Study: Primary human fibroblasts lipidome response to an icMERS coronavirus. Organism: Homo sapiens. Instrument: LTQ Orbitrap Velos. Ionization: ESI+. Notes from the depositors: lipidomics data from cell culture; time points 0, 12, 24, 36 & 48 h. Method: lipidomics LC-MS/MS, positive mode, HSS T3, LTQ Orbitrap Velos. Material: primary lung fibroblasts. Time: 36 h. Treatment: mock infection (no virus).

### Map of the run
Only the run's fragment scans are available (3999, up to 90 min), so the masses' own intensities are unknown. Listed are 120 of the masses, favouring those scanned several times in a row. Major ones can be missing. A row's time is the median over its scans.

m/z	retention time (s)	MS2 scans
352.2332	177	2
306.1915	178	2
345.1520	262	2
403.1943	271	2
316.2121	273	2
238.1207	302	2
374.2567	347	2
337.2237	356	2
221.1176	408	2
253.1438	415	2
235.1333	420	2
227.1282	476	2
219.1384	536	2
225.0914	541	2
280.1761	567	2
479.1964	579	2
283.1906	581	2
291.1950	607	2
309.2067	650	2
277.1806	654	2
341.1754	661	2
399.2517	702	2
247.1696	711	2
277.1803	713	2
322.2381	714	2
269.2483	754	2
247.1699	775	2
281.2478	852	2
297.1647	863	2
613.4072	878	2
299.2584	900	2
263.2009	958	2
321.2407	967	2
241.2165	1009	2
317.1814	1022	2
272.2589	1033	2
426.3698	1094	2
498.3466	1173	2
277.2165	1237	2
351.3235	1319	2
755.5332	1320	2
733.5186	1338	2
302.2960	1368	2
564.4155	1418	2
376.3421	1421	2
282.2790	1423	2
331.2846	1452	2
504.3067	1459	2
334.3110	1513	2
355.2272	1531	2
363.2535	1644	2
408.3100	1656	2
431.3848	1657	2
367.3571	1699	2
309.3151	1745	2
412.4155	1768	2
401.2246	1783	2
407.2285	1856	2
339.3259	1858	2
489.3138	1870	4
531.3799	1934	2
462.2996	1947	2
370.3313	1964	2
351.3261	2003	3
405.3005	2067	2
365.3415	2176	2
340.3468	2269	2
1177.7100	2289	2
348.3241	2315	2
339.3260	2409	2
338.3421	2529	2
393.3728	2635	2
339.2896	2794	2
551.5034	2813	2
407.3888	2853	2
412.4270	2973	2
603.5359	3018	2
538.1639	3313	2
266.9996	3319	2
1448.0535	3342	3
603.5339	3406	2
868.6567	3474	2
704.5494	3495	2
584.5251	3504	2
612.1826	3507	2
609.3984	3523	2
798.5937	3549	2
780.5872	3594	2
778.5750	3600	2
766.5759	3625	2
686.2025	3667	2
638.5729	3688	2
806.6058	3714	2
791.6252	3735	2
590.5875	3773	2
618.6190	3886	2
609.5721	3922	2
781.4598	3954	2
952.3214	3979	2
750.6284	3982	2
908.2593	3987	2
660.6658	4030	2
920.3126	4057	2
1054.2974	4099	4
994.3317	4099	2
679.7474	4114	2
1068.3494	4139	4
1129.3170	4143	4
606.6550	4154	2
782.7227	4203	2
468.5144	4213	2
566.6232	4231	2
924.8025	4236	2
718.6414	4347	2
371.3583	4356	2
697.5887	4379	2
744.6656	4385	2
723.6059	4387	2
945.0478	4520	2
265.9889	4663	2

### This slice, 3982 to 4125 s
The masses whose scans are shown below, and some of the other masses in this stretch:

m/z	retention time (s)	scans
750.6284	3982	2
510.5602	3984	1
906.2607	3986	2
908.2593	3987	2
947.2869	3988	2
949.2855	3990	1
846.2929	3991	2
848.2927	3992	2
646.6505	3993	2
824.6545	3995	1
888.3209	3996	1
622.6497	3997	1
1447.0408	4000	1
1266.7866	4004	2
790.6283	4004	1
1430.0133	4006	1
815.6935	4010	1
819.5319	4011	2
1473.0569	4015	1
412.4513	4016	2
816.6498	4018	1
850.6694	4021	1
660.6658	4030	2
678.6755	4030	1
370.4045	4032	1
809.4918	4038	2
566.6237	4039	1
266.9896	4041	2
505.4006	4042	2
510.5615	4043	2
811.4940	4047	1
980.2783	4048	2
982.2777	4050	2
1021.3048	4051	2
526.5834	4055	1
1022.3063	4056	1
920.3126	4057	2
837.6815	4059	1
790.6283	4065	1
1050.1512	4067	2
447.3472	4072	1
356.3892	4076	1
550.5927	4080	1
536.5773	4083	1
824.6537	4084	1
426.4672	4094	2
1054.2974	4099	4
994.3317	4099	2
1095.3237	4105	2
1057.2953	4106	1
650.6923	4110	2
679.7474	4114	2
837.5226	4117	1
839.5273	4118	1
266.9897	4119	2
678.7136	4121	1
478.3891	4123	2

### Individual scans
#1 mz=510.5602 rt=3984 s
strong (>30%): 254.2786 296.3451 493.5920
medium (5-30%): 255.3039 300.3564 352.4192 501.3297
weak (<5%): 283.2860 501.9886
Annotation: Best ion formula, uncertain: C34H72NO+. A better scan would help confirm this. Much of the strong signal is not assigned to this ion.

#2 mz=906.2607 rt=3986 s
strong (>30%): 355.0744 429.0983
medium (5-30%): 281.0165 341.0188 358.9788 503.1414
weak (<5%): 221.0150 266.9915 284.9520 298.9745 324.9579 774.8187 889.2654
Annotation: Likely siloxane background ion. A better scan would help confirm this.

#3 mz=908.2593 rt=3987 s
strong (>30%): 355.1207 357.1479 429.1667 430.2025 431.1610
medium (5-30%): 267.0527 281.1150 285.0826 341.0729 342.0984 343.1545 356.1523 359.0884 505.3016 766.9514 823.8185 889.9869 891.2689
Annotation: Likely siloxane background ion. A better scan would help confirm this.

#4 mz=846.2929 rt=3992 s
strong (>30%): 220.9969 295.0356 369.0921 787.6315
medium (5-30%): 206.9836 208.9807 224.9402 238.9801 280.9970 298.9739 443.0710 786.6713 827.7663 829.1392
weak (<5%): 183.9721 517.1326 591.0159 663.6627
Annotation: Likely siloxane background ion. A better scan would help confirm this.

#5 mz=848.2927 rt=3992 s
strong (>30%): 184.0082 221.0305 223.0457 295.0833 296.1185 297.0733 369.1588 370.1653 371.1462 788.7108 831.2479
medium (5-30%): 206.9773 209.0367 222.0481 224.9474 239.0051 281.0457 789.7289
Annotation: Likely siloxane background ion. A better scan would help confirm this.

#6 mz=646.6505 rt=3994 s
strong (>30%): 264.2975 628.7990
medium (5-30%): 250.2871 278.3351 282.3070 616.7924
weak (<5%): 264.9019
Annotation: Ion formula C43H84NO2+; adduct and structure open. A better scan would help confirm this. Much of the strong signal is not assigned to this ion.

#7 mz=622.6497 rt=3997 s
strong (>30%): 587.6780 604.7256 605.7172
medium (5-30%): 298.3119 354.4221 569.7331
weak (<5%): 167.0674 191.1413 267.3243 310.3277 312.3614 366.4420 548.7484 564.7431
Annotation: Best ion formula, uncertain: C41H84NO2+. Much of the strong signal is not assigned to this ion.

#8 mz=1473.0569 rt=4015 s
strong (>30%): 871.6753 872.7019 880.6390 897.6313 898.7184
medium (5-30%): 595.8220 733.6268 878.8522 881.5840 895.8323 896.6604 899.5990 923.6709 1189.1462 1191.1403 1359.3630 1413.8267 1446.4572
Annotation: Best ion formula, uncertain: C81H152NO17P2+. A better scan would help confirm this. Much of the strong signal is not assigned to this ion.

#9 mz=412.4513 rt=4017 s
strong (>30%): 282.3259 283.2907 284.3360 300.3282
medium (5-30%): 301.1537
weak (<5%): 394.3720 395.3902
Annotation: Ion formula C27H58NO+; adduct and structure open. A better scan would help confirm this.

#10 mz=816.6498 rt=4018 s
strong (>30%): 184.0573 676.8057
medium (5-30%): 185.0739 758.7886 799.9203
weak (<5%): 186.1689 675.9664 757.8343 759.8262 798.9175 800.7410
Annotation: Best ion formula, uncertain: C46H91NO8P+. A better scan would help confirm this.

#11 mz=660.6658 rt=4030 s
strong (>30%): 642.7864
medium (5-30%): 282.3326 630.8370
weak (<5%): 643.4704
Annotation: Ion formula C44H86NO2+; adduct and structure open. A better scan would help confirm this. Much of the strong signal is not assigned to this ion.

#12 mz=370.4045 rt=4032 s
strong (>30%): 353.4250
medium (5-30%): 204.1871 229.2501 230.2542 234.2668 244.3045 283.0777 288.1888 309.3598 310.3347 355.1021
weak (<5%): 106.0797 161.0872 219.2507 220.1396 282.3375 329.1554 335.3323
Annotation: Best ion formula, uncertain: C24H52NO+. A better scan would help confirm this. Much of the strong signal is not assigned to this ion.

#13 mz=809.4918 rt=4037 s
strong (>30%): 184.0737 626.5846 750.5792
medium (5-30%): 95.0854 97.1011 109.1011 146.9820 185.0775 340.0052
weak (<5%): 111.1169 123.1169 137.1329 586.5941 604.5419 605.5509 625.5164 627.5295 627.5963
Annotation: Low-mass fragments fit 109.1011 C8H13+, 97.1011 C7H13+, 95.0854 C7H11+.

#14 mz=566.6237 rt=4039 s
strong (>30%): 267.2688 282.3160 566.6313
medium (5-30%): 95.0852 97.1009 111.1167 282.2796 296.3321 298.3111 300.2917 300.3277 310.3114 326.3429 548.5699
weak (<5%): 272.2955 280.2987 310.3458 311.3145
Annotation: Tentative formulas, best first: C38H80NO+, score 0.85. Top candidate: [M+H]+ of C38H79NO. Assuming C38H80NO+: fragments: 326.3429 C21H44NO+, 310.3458 C21H44N+, 300.3277 C19H42NO+, 298.3111 C19H40NO+, 296.3321 C20H42N+, 282.3160 C19H40N+, 272.2955 C17H38NO+, 267.2688 C18H35O+, 111.1167 C8H15+, 97.1009 C7H13+, 95.0852 C7H11+.

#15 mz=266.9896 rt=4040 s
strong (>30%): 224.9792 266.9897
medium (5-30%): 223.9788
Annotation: Likely inorganic or metal-containing ion.

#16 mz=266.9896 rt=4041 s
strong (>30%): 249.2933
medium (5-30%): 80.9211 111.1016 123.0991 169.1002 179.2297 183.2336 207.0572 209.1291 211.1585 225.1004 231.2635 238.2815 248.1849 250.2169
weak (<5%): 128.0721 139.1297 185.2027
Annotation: Likely inorganic or metal-containing ion. A better scan would help confirm this.

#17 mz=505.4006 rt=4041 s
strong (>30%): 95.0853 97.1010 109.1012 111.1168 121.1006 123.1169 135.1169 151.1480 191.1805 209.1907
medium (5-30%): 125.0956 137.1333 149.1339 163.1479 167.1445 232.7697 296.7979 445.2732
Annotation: Best ion formula, uncertain: C30H53N2O4+. A better scan would help confirm this.
Peaks:
95.0853 C7H11+
97.1010 C7H13+
109.1012 C8H13+
111.1168 C8H15+
121.1006 C9H13+
123.1169 C9H15+
125.0956 C8H13O+
135.1169 C10H15+
137.1333 C10H17+
151.1480 C11H19+
163.1479 C12H19+
191.1805 C14H23+
209.1907 C14H25O+

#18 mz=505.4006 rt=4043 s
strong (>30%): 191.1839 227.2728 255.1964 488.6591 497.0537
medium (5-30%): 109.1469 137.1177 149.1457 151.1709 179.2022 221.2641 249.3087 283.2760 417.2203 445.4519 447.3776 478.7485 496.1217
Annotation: Best ion formula, uncertain: C30H53N2O4+. A better scan would help confirm this. Much of the strong signal is not assigned to this ion.

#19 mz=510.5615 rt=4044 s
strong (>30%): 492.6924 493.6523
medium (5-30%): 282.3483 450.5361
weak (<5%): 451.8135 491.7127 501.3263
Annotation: Ion formula C34H72NO+; adduct and structure open. A better scan would help confirm this.

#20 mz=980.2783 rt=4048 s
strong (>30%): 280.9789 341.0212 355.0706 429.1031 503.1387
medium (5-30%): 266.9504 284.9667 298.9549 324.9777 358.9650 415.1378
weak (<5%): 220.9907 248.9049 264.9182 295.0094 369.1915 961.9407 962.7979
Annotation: Likely siloxane background ion. A better scan would help confirm this.

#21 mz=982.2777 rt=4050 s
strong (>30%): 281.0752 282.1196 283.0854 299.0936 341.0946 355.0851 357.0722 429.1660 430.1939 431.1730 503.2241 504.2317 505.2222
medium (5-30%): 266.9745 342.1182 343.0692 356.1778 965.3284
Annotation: Likely siloxane background ion. A better scan would help confirm this.

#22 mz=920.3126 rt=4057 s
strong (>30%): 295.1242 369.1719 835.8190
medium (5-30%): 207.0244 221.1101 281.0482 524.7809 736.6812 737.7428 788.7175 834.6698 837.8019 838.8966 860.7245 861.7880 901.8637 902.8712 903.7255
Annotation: Likely siloxane background ion. A better scan would help confirm this.

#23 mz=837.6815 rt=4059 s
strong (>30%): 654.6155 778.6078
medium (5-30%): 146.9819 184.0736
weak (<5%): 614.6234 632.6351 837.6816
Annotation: Probably SM 42:1;O2, C47H95N2O6P, as [M+Na]+.
Peaks:
146.9819 C2H5NaO4P+
654.6155 C42H81NNaO2+
778.6078 C44H86NNaO6P+
837.6816 C47H95N2NaO6P+ (precursor)

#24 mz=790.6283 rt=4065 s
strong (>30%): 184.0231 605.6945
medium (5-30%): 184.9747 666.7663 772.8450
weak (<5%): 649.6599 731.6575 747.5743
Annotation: Best ion formula, uncertain: C44H89NO8P+. A better scan would help confirm this.

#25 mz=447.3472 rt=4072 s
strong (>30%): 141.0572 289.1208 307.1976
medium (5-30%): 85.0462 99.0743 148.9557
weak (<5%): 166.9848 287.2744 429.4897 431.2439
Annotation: Best ion formula, uncertain: C28H47O4+. A better scan would help confirm this. Much of the strong signal is not assigned to this ion.

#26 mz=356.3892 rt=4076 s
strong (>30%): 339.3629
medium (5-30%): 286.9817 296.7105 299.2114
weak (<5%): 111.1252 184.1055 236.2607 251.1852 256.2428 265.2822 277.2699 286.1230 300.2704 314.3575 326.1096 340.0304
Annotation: Best ion formula, uncertain: C23H50NO+.
Peaks:
339.3629 C23H47O+

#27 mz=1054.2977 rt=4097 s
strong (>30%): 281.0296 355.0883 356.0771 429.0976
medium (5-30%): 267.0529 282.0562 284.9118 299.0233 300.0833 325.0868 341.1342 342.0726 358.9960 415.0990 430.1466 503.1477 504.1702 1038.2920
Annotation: Likely siloxane background ion. A better scan would help confirm this.

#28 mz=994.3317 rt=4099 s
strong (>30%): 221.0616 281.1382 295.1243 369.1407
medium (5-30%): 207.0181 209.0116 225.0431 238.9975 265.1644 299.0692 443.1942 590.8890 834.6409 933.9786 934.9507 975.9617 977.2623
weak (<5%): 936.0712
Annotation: Likely siloxane background ion. A better scan would help confirm this.

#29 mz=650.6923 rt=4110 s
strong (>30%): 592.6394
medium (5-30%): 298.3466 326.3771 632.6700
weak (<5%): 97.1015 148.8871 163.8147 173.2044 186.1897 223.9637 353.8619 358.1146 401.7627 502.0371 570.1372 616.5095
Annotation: Likely inorganic or metal-containing ion. A better scan would help confirm this.

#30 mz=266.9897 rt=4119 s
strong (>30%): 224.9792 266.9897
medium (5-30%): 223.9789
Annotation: Likely inorganic or metal-containing ion.

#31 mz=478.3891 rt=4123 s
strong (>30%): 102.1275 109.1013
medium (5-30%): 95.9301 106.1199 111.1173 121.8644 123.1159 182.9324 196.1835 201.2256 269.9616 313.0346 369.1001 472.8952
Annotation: Best ion formula, uncertain: C29H52NO4+.

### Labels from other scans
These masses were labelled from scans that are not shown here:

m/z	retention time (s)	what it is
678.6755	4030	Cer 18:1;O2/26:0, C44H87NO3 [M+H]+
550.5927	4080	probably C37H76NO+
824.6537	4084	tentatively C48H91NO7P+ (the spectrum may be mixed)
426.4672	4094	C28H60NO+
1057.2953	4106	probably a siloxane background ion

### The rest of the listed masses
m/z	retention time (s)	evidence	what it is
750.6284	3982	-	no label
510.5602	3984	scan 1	tentatively C34H72NO+ (the spectrum may be mixed)
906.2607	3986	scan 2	probably a siloxane background ion
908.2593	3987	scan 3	probably a siloxane background ion
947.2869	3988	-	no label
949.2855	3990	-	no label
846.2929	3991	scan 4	probably a siloxane background ion
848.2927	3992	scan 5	probably a siloxane background ion
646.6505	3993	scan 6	probably C43H84NO2+ (the spectrum may be mixed)
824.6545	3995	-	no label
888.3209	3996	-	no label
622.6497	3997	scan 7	tentatively C41H84NO2+ (the spectrum may be mixed)
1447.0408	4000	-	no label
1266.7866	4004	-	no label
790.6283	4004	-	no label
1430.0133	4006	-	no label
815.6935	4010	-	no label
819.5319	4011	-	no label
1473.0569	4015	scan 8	tentatively C81H152NO17P2+ (the spectrum may be mixed)
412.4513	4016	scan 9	probably C27H58NO+
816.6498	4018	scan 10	tentatively C46H91NO8P+
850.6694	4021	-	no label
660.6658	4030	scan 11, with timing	probably [M+H-H2O]+ of the molecule that gives 678.6755 (Cer 18:1;O2/26:0)
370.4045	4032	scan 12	tentatively C24H52NO+ (the spectrum may be mixed)
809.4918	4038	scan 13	no label
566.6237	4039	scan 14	no label
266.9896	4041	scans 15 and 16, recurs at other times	probably an inorganic or metal-containing ion (perhaps background, or a peak's tail)
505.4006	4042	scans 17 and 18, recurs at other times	tentatively C30H53N2O4+ (perhaps background, or a peak's tail)
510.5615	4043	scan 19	probably C34H72NO+
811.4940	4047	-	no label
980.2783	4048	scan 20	probably a siloxane background ion
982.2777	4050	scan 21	probably a siloxane background ion
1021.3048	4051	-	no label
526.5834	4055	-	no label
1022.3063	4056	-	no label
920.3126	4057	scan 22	probably a siloxane background ion
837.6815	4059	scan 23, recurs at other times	likely SM 42:1;O2, C47H95N2O6P [M+Na]+ (perhaps background, or a peak's tail)
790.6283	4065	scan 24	tentatively C44H89NO8P+
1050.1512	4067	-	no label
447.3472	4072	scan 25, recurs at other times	tentatively C28H47O4+ (the spectrum may be mixed) (perhaps background, or a peak's tail)
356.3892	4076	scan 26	tentatively C23H50NO+
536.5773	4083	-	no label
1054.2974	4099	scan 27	probably a siloxane background ion
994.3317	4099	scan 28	probably a siloxane background ion
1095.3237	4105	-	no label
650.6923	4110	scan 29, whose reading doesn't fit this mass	no label
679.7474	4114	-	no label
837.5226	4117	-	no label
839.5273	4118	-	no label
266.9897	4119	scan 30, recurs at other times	probably an inorganic or metal-containing ion (perhaps background, or a peak's tail)
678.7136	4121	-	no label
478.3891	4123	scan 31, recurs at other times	tentatively C29H52NO4+ (perhaps background, or a peak's tail)

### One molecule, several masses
- At 4030 s, 2 masses probably come from one molecule, Cer 18:1;O2/26:0 (C44H87NO3): 678.6755 [M+H]+ and 660.6658 [M+H-H2O]+.